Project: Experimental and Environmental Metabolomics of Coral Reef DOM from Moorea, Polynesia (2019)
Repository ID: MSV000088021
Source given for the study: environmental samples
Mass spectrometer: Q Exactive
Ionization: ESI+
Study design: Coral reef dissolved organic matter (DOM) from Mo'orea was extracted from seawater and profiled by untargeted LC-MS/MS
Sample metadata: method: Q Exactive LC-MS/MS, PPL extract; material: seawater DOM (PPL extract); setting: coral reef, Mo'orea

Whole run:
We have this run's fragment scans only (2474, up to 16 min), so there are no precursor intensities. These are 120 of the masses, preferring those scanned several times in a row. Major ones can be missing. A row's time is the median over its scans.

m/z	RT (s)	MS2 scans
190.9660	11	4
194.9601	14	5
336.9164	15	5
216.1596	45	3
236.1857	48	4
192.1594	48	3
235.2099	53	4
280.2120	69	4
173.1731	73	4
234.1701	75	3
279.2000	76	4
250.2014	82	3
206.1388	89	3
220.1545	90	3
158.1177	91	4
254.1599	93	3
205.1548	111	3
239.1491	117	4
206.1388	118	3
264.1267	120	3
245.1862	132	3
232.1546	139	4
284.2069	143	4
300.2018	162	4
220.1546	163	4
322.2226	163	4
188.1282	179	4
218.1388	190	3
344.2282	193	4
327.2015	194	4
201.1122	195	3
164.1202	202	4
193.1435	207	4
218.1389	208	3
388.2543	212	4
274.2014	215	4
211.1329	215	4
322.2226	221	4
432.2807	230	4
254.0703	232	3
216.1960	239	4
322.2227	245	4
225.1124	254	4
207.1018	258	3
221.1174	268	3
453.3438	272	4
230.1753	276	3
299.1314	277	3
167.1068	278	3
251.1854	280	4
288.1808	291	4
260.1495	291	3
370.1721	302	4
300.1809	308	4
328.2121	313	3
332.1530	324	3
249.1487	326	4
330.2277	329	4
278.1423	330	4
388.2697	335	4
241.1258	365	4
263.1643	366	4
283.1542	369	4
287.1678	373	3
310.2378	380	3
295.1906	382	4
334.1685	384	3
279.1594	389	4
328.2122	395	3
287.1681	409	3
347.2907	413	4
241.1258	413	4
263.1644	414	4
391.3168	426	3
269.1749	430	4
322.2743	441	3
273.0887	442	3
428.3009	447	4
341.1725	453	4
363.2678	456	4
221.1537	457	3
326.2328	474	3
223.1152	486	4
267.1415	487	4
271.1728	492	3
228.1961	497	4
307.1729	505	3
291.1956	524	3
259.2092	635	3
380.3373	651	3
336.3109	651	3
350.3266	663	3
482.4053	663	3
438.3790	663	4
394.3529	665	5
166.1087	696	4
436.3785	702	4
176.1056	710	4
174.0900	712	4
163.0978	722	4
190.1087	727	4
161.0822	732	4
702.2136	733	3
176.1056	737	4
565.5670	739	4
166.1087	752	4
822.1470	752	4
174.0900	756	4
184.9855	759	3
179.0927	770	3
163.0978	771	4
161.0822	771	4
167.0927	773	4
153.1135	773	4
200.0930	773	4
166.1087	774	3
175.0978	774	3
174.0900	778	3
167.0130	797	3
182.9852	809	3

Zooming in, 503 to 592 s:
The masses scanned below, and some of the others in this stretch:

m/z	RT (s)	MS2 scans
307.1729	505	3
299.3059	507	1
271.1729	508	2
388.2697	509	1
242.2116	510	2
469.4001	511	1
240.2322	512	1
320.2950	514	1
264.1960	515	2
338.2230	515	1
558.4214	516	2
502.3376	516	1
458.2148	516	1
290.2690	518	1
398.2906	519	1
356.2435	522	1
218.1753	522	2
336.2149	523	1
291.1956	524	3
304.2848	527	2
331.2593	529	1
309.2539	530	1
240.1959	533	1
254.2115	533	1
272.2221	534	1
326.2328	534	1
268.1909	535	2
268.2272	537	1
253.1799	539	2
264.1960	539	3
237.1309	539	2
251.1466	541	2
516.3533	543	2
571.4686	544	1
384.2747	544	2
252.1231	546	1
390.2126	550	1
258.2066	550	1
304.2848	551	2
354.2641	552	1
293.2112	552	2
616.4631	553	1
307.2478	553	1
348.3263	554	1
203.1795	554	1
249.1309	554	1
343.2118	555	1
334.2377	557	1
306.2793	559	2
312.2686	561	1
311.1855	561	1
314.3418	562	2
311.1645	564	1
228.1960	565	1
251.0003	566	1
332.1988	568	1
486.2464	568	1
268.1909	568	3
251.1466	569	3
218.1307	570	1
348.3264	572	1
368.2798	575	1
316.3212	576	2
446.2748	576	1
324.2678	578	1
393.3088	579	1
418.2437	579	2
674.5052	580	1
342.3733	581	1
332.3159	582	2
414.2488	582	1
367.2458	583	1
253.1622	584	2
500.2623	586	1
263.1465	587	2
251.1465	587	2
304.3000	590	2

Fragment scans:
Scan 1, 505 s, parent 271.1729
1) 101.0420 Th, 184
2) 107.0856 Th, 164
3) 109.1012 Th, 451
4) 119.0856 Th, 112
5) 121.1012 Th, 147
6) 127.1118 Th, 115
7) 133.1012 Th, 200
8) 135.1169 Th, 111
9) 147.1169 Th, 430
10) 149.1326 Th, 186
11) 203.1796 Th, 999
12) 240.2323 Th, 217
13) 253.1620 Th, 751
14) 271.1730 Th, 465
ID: Ion C15H27O2S+, likely [M+H]+ of C15H26O2S; structure open. Estimated probability 0.82.
Assigned peaks: m/z 271.1730 C15H27O2S+ (precursor); m/z 253.1620 C15H25OS+ (H2O lost); m/z 203.1796 C15H23+; m/z 149.1326 C11H17+; m/z 147.1169 C11H15+; m/z 135.1169 C10H15+; m/z 133.1012 C10H13+; m/z 127.1118 C8H15O+; m/z 121.1012 C9H13+; m/z 119.0856 C9H11+; m/z 109.1012 C8H13+; m/z 107.0856 C8H11+; m/z 101.0420 C5H9S+

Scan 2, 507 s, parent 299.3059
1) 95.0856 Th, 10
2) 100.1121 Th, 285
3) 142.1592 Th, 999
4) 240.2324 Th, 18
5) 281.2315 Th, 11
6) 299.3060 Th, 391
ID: The ion is C18H39N2O+. Estimated probability 0.90.
Assigned peaks: m/z 299.3060 C18H39N2O+ (precursor); m/z 142.1592 C9H20N+; m/z 100.1121 C6H14N+

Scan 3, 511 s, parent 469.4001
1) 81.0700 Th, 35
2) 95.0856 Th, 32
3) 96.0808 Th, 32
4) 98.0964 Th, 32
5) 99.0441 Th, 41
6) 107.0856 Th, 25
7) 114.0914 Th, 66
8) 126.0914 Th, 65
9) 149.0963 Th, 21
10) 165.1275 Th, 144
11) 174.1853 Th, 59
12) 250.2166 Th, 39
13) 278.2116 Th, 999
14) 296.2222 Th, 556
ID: Fragments with one fitting formula: 174.1853 C10H24NO+, 165.1275 C11H17O+, 126.0914 C7H12NO+, 114.0914 C6H12NO+. Ranked ion formulas (unconfirmed): C27H53N2O4+, score 0.31. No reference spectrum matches.

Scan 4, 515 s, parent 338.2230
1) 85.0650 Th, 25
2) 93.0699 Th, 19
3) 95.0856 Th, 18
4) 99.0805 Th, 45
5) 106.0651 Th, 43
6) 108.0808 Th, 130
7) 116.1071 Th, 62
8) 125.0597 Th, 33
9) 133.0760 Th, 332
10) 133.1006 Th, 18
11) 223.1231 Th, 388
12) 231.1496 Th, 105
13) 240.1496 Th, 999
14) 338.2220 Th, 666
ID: Ion C21H28N3O+, likely [M+H]+ of C21H27N3O; structure open. Estimated probability 0.94. Class: Benzene and substituted derivatives.
Candidates for C21H27N3O [M+H]+, with the chance of each: CCCCCC(=O)NC(=Nc1ccc(C)cc1)Nc1ccc(C)cc1 (in silico) 0.15; other 0.85
Assigned peaks: m/z 338.2220 C21H28N3O+ (precursor); m/z 240.1496 C15H18N3+ (C6H10O lost); m/z 231.1496 C14H19N2O+; m/z 223.1231 C15H15N2+; m/z 133.0760 C8H9N2+; m/z 116.1071 C6H14NO+; m/z 108.0808 C7H10N+; m/z 106.0651 C7H8N+; m/z 99.0805 C6H11O+

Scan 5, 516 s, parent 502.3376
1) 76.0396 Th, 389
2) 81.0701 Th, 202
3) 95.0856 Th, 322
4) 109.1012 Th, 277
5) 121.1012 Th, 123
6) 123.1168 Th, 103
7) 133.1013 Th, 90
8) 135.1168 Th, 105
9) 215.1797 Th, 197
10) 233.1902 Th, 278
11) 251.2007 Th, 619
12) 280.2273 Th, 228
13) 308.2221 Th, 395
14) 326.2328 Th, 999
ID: Ion C26H48NO8+, likely [M+H]+ of C26H47NO8; structure open. Estimated probability 0.85.
Assigned peaks: m/z 326.2328 C18H32NO4+; m/z 308.2221 C18H30NO3+; m/z 280.2273 C17H30NO2+; m/z 251.2007 C16H27O2+; m/z 233.1902 C16H25O+; m/z 215.1797 C16H23+; m/z 135.1168 C10H15+; m/z 133.1013 C10H13+; m/z 123.1168 C9H15+; m/z 121.1012 C9H13+; m/z 109.1012 C8H13+; m/z 95.0856 C7H11+; m/z 81.0701 C6H9+; m/z 76.0396 C2H6NO2+

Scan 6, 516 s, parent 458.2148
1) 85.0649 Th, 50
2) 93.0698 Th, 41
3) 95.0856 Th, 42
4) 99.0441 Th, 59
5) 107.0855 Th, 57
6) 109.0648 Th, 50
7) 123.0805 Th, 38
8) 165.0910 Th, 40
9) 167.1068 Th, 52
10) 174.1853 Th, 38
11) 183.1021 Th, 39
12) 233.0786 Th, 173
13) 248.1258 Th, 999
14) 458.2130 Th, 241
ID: Fragments with one fitting formula: 167.1068 C10H15O2+, 109.0648 C7H9O+, 107.0855 C8H11+, 99.0441 C5H7O2+, 85.0649 C5H9O+. Ranked ion formulas (unconfirmed): C23H33NNaO7+, score 0.25. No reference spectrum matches.

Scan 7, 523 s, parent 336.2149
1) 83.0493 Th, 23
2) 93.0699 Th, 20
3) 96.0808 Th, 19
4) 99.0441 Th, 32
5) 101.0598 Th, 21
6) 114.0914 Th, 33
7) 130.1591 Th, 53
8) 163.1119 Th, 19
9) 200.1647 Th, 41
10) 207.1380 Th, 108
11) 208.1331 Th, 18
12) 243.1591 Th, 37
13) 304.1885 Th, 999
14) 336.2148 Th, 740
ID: The ion is C17H31NNaO4+. This ion alone may not settle the call. Estimated probability 0.95.
Assigned peaks: m/z 336.2148 C17H31NNaO4+ (precursor); m/z 304.1885 C16H27NNaO3+ (CH4O lost); m/z 207.1380 C13H19O2+; m/z 200.1647 C11H22NO2+; m/z 130.1591 C8H20N+

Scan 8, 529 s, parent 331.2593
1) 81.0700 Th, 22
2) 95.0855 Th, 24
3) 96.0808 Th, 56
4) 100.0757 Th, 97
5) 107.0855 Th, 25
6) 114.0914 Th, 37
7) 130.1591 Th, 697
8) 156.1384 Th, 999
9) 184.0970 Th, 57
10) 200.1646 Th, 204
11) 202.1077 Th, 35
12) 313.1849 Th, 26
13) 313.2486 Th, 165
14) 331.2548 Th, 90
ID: Ion C17H35N2O4+, likely [M+H]+ of C17H34N2O4; structure open. Estimated probability 0.72.
Assigned peaks: m/z 313.2486 C17H33N2O3+ (H2O lost); m/z 200.1646 C11H22NO2+; m/z 156.1384 C9H18NO+; m/z 130.1591 C8H20N+; m/z 100.0757 C5H10NO+; m/z 96.0808 C6H10N+

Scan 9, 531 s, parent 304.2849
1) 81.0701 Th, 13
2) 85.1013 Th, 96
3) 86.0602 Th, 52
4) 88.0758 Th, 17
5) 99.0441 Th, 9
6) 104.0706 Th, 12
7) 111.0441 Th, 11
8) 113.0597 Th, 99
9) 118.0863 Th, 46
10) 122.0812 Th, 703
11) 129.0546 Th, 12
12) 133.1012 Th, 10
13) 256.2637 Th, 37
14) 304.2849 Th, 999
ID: The ion is C17H38NO3+. Estimated probability 0.99.
Assigned peaks: m/z 304.2849 C17H38NO3+ (precursor); m/z 256.2637 C16H34NO+ (CH4O2 lost); m/z 122.0812 C4H12NO3+; m/z 118.0863 C5H12NO2+; m/z 113.0597 C6H9O2+; m/z 86.0602 C4H8NO+; m/z 85.1013 C6H13+

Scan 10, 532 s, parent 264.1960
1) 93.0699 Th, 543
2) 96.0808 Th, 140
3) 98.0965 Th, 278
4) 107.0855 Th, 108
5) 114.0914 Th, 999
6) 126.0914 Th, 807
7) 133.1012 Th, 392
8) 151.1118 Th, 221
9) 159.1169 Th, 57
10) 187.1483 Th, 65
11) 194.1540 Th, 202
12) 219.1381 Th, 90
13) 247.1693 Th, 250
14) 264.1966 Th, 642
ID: The ion is C16H26NO2+. Estimated probability 1.00.
Assigned peaks: m/z 264.1966 C16H26NO2+ (precursor); m/z 247.1693 C16H23O2+ (NH3 lost); m/z 219.1381 C14H19O2+ (C2H7N lost); m/z 194.1540 C12H20NO+ (C4H6O lost); m/z 187.1483 C14H19+ (C2H7NO2 lost); m/z 159.1169 C12H15+; m/z 151.1118 C10H15O+; m/z 133.1012 C10H13+; m/z 126.0914 C7H12NO+; m/z 114.0914 C6H12NO+; m/z 107.0855 C8H11+; m/z 98.0965 C6H12N+; m/z 96.0808 C6H10N+; m/z 93.0699 C7H9+

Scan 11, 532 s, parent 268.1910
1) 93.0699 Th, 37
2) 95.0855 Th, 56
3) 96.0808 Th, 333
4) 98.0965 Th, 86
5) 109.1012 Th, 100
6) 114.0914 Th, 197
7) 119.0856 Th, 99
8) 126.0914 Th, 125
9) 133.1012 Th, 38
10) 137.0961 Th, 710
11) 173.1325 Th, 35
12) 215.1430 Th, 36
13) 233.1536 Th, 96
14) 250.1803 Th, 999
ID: The ion is C15H26NO3+. Estimated probability 1.00.
Candidates for C15H25NO3 [M+H]+, with the chance of each: 2-[1-[(2-oxoazepan-1-yl)methyl]cyclohexyl]acetic acid, O=C(O)CC1(CN2CCCCCC2=O)CCCCC1 0.25; other 0.75
Assigned peaks: m/z 250.1803 C15H24NO2+ (H2O lost); m/z 233.1536 C15H21O2+ (H2O + NH3 lost); m/z 137.0961 C9H13O+; m/z 126.0914 C7H12NO+; m/z 119.0856 C9H11+; m/z 114.0914 C6H12NO+; m/z 109.1012 C8H13+; m/z 98.0965 C6H12N+; m/z 96.0808 C6H10N+; m/z 95.0855 C7H11+

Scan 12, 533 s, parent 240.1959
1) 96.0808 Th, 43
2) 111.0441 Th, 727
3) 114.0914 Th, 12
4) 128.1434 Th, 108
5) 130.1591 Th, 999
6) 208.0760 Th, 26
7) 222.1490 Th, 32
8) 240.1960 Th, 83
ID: Ion C14H26NO2+, likely [M+H]+ of C14H25NO2; structure open. Estimated probability 0.92.
Candidates for C14H25NO2 [M+H]+, with the chance of each: [5-[(octylamino)methyl]furan-2-yl]methanol, CCCCCCCCNCc1ccc(CO)o1 0.45; [5-[(dibutylamino)methyl]furan-2-yl]methanol, CCCCN(CCCC)Cc1ccc(CO)o1 0.24; [5-[[bis(2-methylpropyl)amino]methyl]furan-2-yl]methanol, CC(C)CN(Cc1ccc(CO)o1)CC(C)C 0.04; other 0.27
Assigned peaks: m/z 240.1960 C14H26NO2+ (precursor); m/z 130.1591 C8H20N+; m/z 128.1434 C8H18N+; m/z 111.0441 C6H7O2+; m/z 96.0808 C6H10N+

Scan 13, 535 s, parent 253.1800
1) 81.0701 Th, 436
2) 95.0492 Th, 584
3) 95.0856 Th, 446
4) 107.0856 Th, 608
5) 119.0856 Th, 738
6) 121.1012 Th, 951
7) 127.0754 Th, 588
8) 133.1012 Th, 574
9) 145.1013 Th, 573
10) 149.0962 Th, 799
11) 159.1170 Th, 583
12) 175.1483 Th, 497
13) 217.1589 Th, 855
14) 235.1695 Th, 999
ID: Ion C15H25O3+, likely [M+H]+ of C15H24O3; structure open. Estimated probability 0.83.
Candidates for C15H24O3 [M+H]+, with the chance of each: 7-methylidene-10-oxo-4-propan-2-ylundec-5-enoic acid, C=C(C=CC(CCC(=O)O)C(C)C)CCC(C)=O 0.06; CC(=CCO)CCC=C(C)C1CC(=O)C(C)(C)O1 0.04; C=CC(C)=CC=CC1(C)CCC(C(C)(C)O)OO1 0.04; other 0.86
Assigned peaks: m/z 235.1695 C15H23O2+ (H2O lost); m/z 217.1589 C15H21O+ (2 H2O lost); m/z 175.1483 C13H19+ (C2H6O3 lost); m/z 159.1170 C12H15+; m/z 149.0962 C10H13O+; m/z 133.1012 C10H13+; m/z 127.0754 C7H11O2+; m/z 121.1012 C9H13+; m/z 119.0856 C9H11+; m/z 107.0856 C8H11+; m/z 95.0856 C7H11+; m/z 95.0492 C6H7O+; m/z 81.0701 C6H9+

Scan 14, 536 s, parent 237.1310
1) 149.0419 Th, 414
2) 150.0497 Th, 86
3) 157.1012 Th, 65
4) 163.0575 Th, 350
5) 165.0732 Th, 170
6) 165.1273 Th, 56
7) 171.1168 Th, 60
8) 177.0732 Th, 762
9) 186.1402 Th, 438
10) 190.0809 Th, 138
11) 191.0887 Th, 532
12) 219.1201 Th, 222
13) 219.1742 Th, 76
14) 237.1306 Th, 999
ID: The ion is C14H21OS+. Estimated probability 0.99.
Assigned peaks: m/z 237.1306 C14H21OS+ (precursor); m/z 219.1201 C14H19S+ (H2O lost); m/z 191.0887 C12H15S+ (C2H6O lost); m/z 190.0809 C12H14S+•; m/z 186.1402 C14H18+•; m/z 177.0732 C11H13S+ (C3H8O lost); m/z 171.1168 C13H15+; m/z 165.1273 C11H17O+ (C3H4S lost); m/z 165.0732 C10H13S+ (C4H8O lost); m/z 163.0575 C10H11S+ (C4H10O lost); m/z 157.1012 C12H13+; m/z 150.0497 C9H10S+•; m/z 149.0419 C9H9S+ (C5H12O lost)

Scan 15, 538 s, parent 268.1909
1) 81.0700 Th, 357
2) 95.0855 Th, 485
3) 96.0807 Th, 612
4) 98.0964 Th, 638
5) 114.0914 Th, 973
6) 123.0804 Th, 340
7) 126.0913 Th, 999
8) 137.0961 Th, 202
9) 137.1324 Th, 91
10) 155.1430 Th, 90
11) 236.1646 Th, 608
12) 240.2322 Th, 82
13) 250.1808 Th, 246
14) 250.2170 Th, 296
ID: The ion is C15H26NO3+. Estimated probability 1.00.
Assigned peaks: m/z 250.1808 C15H24NO2+ (H2O lost); m/z 236.1646 C14H22NO2+ (CH4O lost); m/z 155.1430 C10H19O+; m/z 137.1324 C10H17+; m/z 137.0961 C9H13O+; m/z 126.0913 C7H12NO+; m/z 123.0804 C8H11O+; m/z 114.0914 C6H12NO+; m/z 98.0964 C6H12N+; m/z 96.0807 C6H10N+; m/z 95.0855 C7H11+; m/z 81.0700 C6H9+

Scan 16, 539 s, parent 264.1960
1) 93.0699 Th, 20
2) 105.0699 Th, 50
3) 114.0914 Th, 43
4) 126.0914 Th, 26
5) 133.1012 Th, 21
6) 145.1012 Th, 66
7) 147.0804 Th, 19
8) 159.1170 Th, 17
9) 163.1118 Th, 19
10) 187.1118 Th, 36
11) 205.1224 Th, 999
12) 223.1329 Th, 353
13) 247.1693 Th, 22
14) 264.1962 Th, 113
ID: The ion is C16H26NO2+. Estimated probability 0.96.
Assigned peaks: m/z 264.1962 C16H26NO2+ (precursor); m/z 205.1224 C13H17O2+ (C3H9N lost); m/z 145.1012 C11H13+; m/z 114.0914 C6H12NO+; m/z 105.0699 C8H9+

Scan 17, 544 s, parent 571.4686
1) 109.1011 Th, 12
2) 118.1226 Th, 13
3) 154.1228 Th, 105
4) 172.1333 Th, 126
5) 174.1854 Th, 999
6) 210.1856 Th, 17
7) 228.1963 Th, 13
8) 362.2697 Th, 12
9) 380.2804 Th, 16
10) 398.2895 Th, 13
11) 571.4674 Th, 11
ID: Level 4: C32H63N2O6+.
Assigned peaks: m/z 571.4674 C32H63N2O6+ (precursor); m/z 174.1854 C10H24NO+; m/z 172.1333 C9H18NO2+; m/z 154.1228 C9H16NO+

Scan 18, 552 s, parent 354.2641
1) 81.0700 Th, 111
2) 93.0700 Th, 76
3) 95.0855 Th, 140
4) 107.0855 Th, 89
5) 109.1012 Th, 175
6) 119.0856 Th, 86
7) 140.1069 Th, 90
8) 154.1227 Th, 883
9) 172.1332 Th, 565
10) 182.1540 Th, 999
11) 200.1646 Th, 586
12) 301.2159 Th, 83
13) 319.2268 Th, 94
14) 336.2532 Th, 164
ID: The ion is C20H36NO4+. Estimated probability 1.00.
Assigned peaks: m/z 336.2532 C20H34NO3+ (H2O lost); m/z 319.2268 C20H31O3+ (H2O + NH3 lost); m/z 301.2159 C20H29O2+ (2 H2O + NH3 lost); m/z 200.1646 C11H22NO2+; m/z 182.1540 C11H20NO+; m/z 172.1332 C9H18NO2+; m/z 154.1227 C9H16NO+; m/z 140.1069 C8H14NO+; m/z 119.0856 C9H11+; m/z 109.1012 C8H13+; m/z 107.0855 C8H11+; m/z 95.0855 C7H11+; m/z 93.0700 C7H9+; m/z 81.0700 C6H9+

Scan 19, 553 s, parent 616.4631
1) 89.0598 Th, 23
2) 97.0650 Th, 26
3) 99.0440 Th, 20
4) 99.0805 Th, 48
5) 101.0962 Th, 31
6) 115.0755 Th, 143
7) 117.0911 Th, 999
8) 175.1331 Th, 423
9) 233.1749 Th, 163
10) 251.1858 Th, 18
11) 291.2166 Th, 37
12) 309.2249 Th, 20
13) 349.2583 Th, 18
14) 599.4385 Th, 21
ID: PPG (10), CC(O)COC(C)COC(C)COC(C)COC(C)COC(C)COC(C)COC(C)COC(C)COC(C)CO or a close isomer (C30H62O11, [M+NH4]+). Estimated probability 0.94.
Candidates for C30H62O11 [M+NH4]+, with the chance of each: PPG (10), CC(O)COC(C)COC(C)COC(C)COC(C)COC(C)COC(C)COC(C)COC(C)COC(C)CO 0.48; CC(O)COC(C)COC(C)COC(C)COC(C)COCC(C)OCC(C)OCC(C)OCC(C)OCC(C)O 0.10; other 0.42
Assigned peaks: m/z 233.1749 C12H25O4+; m/z 175.1331 C9H19O3+; m/z 117.0911 C6H13O2+; m/z 115.0755 C6H11O2+; m/z 99.0805 C6H11O+

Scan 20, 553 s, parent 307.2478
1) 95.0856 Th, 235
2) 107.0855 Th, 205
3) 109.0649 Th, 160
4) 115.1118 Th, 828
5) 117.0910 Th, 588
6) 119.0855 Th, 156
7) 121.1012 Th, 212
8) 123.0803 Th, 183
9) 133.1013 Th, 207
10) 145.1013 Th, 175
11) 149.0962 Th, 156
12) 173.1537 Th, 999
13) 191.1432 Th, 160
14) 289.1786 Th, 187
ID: Ion C16H35O5+, likely [M+H]+ of C16H34O5; structure open. Estimated probability 0.90.
Candidates for C16H34O5 [M+H]+, with the chance of each: CCCCOCC(C)OCC(C)OCC(C)OCC(C)O 0.10; 2-[2-[2-(2-butoxypropoxy)propoxy]propoxy]propan-1-ol, CCCCOC(C)COC(C)COC(C)COC(C)CO 0.04; other 0.86
Assigned peaks: m/z 191.1432 C13H19O+; m/z 173.1537 C10H21O2+; m/z 149.0962 C10H13O+; m/z 145.1013 C11H13+; m/z 133.1013 C10H13+; m/z 123.0803 C8H11O+; m/z 121.1012 C9H13+; m/z 119.0855 C9H11+; m/z 117.0910 C6H13O2+; m/z 115.1118 C7H15O+; m/z 109.0649 C7H9O+; m/z 107.0855 C8H11+; m/z 95.0856 C7H11+

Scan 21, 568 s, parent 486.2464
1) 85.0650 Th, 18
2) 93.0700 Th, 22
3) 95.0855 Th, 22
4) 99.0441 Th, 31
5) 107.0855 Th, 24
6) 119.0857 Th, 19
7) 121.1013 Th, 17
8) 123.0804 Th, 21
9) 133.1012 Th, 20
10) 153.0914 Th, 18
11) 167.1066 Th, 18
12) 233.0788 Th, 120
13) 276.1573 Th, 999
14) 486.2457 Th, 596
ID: Ion formula probably C25H37NNaO7+. Estimated probability 0.54.
Assigned peaks: m/z 486.2457 C25H37NNaO7+ (precursor); m/z 276.1573 C14H23NNaO3+; m/z 233.0788 C11H14NaO4+

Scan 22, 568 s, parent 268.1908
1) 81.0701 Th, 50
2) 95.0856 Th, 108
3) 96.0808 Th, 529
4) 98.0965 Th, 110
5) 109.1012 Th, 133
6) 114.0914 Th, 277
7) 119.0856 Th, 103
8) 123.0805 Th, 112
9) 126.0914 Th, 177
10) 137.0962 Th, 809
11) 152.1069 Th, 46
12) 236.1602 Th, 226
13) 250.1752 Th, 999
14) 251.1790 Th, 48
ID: The ion is C15H26NO3+. Estimated probability 1.00.
Candidates for C15H25NO3 [M+H]+, with the chance of each: 2-[1-[(2-oxoazepan-1-yl)methyl]cyclohexyl]acetic acid, O=C(O)CC1(CN2CCCCCC2=O)CCCCC1 0.25; other 0.75
Assigned peaks: m/z 152.1069 C9H14NO+; m/z 137.0962 C9H13O+; m/z 126.0914 C7H12NO+; m/z 123.0805 C8H11O+; m/z 119.0856 C9H11+; m/z 114.0914 C6H12NO+; m/z 109.1012 C8H13+; m/z 98.0965 C6H12N+; m/z 96.0808 C6H10N+; m/z 95.0856 C7H11+; m/z 81.0701 C6H9+

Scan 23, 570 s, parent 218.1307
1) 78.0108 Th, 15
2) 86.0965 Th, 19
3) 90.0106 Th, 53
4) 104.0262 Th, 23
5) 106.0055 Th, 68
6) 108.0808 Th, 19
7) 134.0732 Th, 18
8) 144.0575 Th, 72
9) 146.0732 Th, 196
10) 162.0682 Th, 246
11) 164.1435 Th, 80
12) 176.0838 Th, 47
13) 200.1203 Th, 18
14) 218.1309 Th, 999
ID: Ion C11H21ClNO+, likely [M+H]+ of C11H20ClNO; structure open. Estimated probability 0.98.
Candidates for C11H20ClNO [M+H]+, with the chance of each: CCCCN(C=C(Cl)C=O)CCCC (in silico) 0.17; other 0.83
Assigned peaks: m/z 218.1309 C11H21ClNO+ (precursor); m/z 200.1203 C11H19ClN+ (H2O lost); m/z 176.0838 C8H15ClNO+ (C3H6 lost); m/z 164.1435 C11H18N+; m/z 162.0682 C7H13ClNO+ (C4H8 lost); m/z 146.0732 C7H13ClN+ (C4H8O lost); m/z 144.0575 C7H11ClN+ (C4H10O lost); m/z 134.0732 C6H13ClN+ (C5H8O lost); m/z 108.0808 C7H10N+; m/z 106.0055 C3H5ClNO+; m/z 104.0262 C4H7ClN+; m/z 90.0106 C3H5ClN+; m/z 86.0965 C5H12N+; m/z 78.0108 C2H5ClN+

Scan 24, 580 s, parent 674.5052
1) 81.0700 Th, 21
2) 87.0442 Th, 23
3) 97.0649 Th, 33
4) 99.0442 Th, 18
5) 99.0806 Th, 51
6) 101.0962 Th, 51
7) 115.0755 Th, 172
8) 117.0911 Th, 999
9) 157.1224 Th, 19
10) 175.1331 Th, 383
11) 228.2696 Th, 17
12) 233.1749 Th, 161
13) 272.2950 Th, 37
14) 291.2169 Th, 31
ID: [M+NH4]+ of C33H68O12, probably PPG (11), CC(O)COC(C)COC(C)COC(C)COC(C)COC(C)COC(C)COC(C)COC(C)COC(C)COC(C)CO. Estimated probability 0.71. Class: Organooxygen compounds.
Candidates for C33H68O12 [M+NH4]+, with the chance of each: PPG (11), CC(O)COC(C)COC(C)COC(C)COC(C)COC(C)COC(C)COC(C)COC(C)COC(C)COC(C)CO 0.71; other 0.29
Assigned peaks: m/z 233.1749 C12H25O4+; m/z 175.1331 C9H19O3+; m/z 117.0911 C6H13O2+; m/z 115.0755 C6H11O2+; m/z 101.0962 C6H13O+; m/z 99.0806 C6H11O+

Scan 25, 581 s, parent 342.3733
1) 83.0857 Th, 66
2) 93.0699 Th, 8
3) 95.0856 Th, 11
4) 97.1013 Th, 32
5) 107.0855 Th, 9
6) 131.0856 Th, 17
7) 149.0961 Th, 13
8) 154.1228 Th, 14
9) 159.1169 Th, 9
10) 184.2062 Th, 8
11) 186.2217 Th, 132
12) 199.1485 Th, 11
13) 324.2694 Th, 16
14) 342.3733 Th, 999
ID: The ion is C22H48NO+. Estimated probability 1.00.
Candidates for C22H48NO [M]+, with the chance of each: CCCCCCCCCC[N+](C)(C)CCCCCCCCCCO (in silico) 0.13; decyl-(2-hydroxydecyl)-dimethylazanium, CCCCCCCCCC[N+](C)(C)CC(O)CCCCCCCC 0.08; other 0.79
Assigned peaks: m/z 342.3733 C22H48NO+ (precursor); m/z 186.2217 C12H28N+; m/z 184.2062 C12H26N+; m/z 97.1013 C7H13+; m/z 95.0856 C7H11+; m/z 83.0857 C6H11+

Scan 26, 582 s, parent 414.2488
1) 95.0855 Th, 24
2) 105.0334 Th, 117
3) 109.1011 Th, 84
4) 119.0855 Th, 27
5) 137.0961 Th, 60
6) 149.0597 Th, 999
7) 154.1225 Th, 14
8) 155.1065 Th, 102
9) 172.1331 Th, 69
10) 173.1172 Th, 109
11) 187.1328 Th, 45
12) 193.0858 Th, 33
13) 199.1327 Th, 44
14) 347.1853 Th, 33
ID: Ion C21H36NO7+, likely [M+NH4]+ of C21H32O7; structure open. Estimated probability 0.88.
Assigned peaks: m/z 199.1327 C11H19O3+; m/z 187.1328 C10H19O3+; m/z 173.1172 C9H17O3+; m/z 172.1331 C9H18NO2+; m/z 155.1065 C9H15O2+; m/z 149.0597 C9H9O2+; m/z 137.0961 C9H13O+; m/z 109.1011 C8H13+; m/z 105.0334 C7H5O+

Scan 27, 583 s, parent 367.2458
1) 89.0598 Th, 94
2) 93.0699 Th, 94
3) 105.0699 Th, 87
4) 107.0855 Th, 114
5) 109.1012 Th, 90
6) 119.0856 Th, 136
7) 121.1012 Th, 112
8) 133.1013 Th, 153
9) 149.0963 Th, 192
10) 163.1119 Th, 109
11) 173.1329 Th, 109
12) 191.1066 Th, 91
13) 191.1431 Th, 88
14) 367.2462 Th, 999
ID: The ion is C19H36NaO5+. This ion alone may not settle the call. Estimated probability 0.96.
Assigned peaks: m/z 367.2462 C19H36NaO5+ (precursor); m/z 191.1431 C13H19O+; m/z 191.1066 C12H15O2+; m/z 173.1329 C13H17+; m/z 163.1119 C11H15O+; m/z 149.0963 C10H13O+; m/z 133.1013 C10H13+; m/z 121.1012 C9H13+; m/z 119.0856 C9H11+; m/z 109.1012 C8H13+; m/z 107.0855 C8H11+; m/z 105.0699 C8H9+; m/z 93.0699 C7H9+

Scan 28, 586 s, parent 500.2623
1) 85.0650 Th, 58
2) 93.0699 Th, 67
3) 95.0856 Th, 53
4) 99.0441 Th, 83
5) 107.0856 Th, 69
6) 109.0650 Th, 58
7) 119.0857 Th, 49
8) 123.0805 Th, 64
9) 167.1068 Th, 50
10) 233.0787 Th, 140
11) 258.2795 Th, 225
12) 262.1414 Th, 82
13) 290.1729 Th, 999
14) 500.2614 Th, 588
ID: Fragments with one fitting formula: 123.0805 C8H11O+, 109.0650 C7H9O+, 107.0856 C8H11+, 99.0441 C5H7O2+, 95.0856 C7H11+, 93.0699 C7H9+, 85.0650 C5H9O+. Ranked ion formulas (unconfirmed): C21H43NO10P+, score 0.44; C26H39NNaO7+, score 0.11. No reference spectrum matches.

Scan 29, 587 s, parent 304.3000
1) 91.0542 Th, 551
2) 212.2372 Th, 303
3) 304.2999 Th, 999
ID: Benzododecinium, CCCCCCCCCCCC[N+](C)(C)Cc1ccccc1 or a close isomer (C21H38N, [M]+). Estimated probability 0.97. Class: Benzene and substituted derivatives.
Assigned peaks: m/z 304.2999 C21H38N+ (precursor); m/z 212.2372 C14H30N+ (C7H8 lost); m/z 91.0542 C7H7+

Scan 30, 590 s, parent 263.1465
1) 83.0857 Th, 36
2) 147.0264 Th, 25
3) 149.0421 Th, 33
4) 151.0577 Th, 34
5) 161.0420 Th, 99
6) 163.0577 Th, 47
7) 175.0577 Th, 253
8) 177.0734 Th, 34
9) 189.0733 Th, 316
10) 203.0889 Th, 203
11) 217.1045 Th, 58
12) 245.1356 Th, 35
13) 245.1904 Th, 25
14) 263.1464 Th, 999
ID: Ion C16H23OS+, likely [M+H]+ of C16H22OS; structure open. Estimated probability 0.81.
Candidates for C16H22OS [M+H]+, with the chance of each: CC1(C)CCCC2(C)c3ccccc3S(=O)CC12 (in silico) 0.11; other 0.89
Assigned peaks: m/z 263.1464 C16H23OS+ (precursor); m/z 245.1356 C16H21S+ (H2O lost); m/z 217.1045 C14H17S+ (C2H6O lost); m/z 203.0889 C13H15S+ (C3H8O lost); m/z 189.0733 C12H13S+ (C4H10O lost); m/z 177.0734 C11H13S+ (C5H10O lost); m/z 175.0577 C11H11S+ (C5H12O lost); m/z 163.0577 C10H11S+; m/z 161.0420 C10H9S+; m/z 151.0577 C9H11S+; m/z 149.0421 C9H9S+; m/z 147.0264 C9H7S+; m/z 83.0857 C6H11+

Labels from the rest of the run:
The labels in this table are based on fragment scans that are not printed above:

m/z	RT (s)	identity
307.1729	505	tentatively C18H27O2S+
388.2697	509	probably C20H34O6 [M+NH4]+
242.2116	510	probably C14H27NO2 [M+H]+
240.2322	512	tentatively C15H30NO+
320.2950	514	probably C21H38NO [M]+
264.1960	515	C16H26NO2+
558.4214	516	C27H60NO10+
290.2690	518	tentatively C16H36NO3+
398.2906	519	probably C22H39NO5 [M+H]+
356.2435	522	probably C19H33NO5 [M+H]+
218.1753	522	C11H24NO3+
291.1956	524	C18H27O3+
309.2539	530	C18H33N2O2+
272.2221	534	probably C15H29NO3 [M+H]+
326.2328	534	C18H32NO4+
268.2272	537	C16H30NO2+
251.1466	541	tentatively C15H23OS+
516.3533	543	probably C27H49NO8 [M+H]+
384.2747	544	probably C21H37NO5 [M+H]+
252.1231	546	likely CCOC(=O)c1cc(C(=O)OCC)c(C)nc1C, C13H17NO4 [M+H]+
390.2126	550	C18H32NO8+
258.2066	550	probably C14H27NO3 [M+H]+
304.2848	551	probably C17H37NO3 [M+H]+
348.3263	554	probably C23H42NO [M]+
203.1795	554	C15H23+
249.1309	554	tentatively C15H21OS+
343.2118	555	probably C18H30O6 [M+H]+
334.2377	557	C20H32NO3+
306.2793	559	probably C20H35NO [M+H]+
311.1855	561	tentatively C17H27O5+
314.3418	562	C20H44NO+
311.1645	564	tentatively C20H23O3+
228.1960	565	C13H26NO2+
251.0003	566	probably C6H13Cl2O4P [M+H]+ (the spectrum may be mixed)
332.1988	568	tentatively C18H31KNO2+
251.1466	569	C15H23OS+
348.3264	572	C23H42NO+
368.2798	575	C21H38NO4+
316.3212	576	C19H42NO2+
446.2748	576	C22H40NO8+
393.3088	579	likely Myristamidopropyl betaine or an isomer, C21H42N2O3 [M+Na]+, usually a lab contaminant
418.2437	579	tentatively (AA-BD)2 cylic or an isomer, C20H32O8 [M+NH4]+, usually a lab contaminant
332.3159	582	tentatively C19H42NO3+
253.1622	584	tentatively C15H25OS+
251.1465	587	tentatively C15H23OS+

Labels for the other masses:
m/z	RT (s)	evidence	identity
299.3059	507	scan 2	C18H39N2O+
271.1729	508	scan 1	probably C15H26O2S [M+H]+
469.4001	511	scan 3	unknown
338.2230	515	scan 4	probably C21H27N3O [M+H]+
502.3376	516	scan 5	probably C26H47NO8 [M+H]+
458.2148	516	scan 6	unknown
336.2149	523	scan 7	probably C17H31NNaO4+
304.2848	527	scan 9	C17H38NO3+
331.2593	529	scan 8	probably C17H34N2O4 [M+H]+
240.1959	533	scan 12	probably C14H25NO2 [M+H]+
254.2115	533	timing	probably [M+H-H2O]+ of the molecule that gives 272.2221 (C15H29NO3)
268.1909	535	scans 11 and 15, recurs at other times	C15H26NO3+ (perhaps background, or a peak's tail)
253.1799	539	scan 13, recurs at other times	probably C15H24O3 [M+H]+ (perhaps background, or a peak's tail)
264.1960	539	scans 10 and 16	C16H26NO2+
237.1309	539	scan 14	C14H21OS+
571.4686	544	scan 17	C32H63N2O6+
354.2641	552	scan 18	C20H36NO4+
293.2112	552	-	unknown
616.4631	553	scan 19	PPG (10) or an isomer, C30H62O11 [M+NH4]+, usually a lab contaminant
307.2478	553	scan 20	probably C16H34O5 [M+H]+
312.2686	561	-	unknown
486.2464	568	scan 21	tentatively C25H37NNaO7+
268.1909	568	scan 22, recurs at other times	C15H26NO3+ (perhaps background, or a peak's tail)
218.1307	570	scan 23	probably C11H20ClNO [M+H]+
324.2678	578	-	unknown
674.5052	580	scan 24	likely PPG (11), C33H68O12 [M+NH4]+, usually a lab contaminant
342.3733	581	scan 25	C22H48NO+
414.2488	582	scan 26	probably C21H32O7 [M+NH4]+
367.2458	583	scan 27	probably C19H36NaO5+
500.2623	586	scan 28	unknown
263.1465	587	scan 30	probably C16H22OS [M+H]+
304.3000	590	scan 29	Benzododecinium or an isomer, C21H38N [M]+, usually a lab contaminant

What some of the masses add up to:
- At 534 s, 2 masses probably come from one molecule, C15H29NO3: 272.2221 [M+H]+ and 254.2115 [M+H-H2O]+.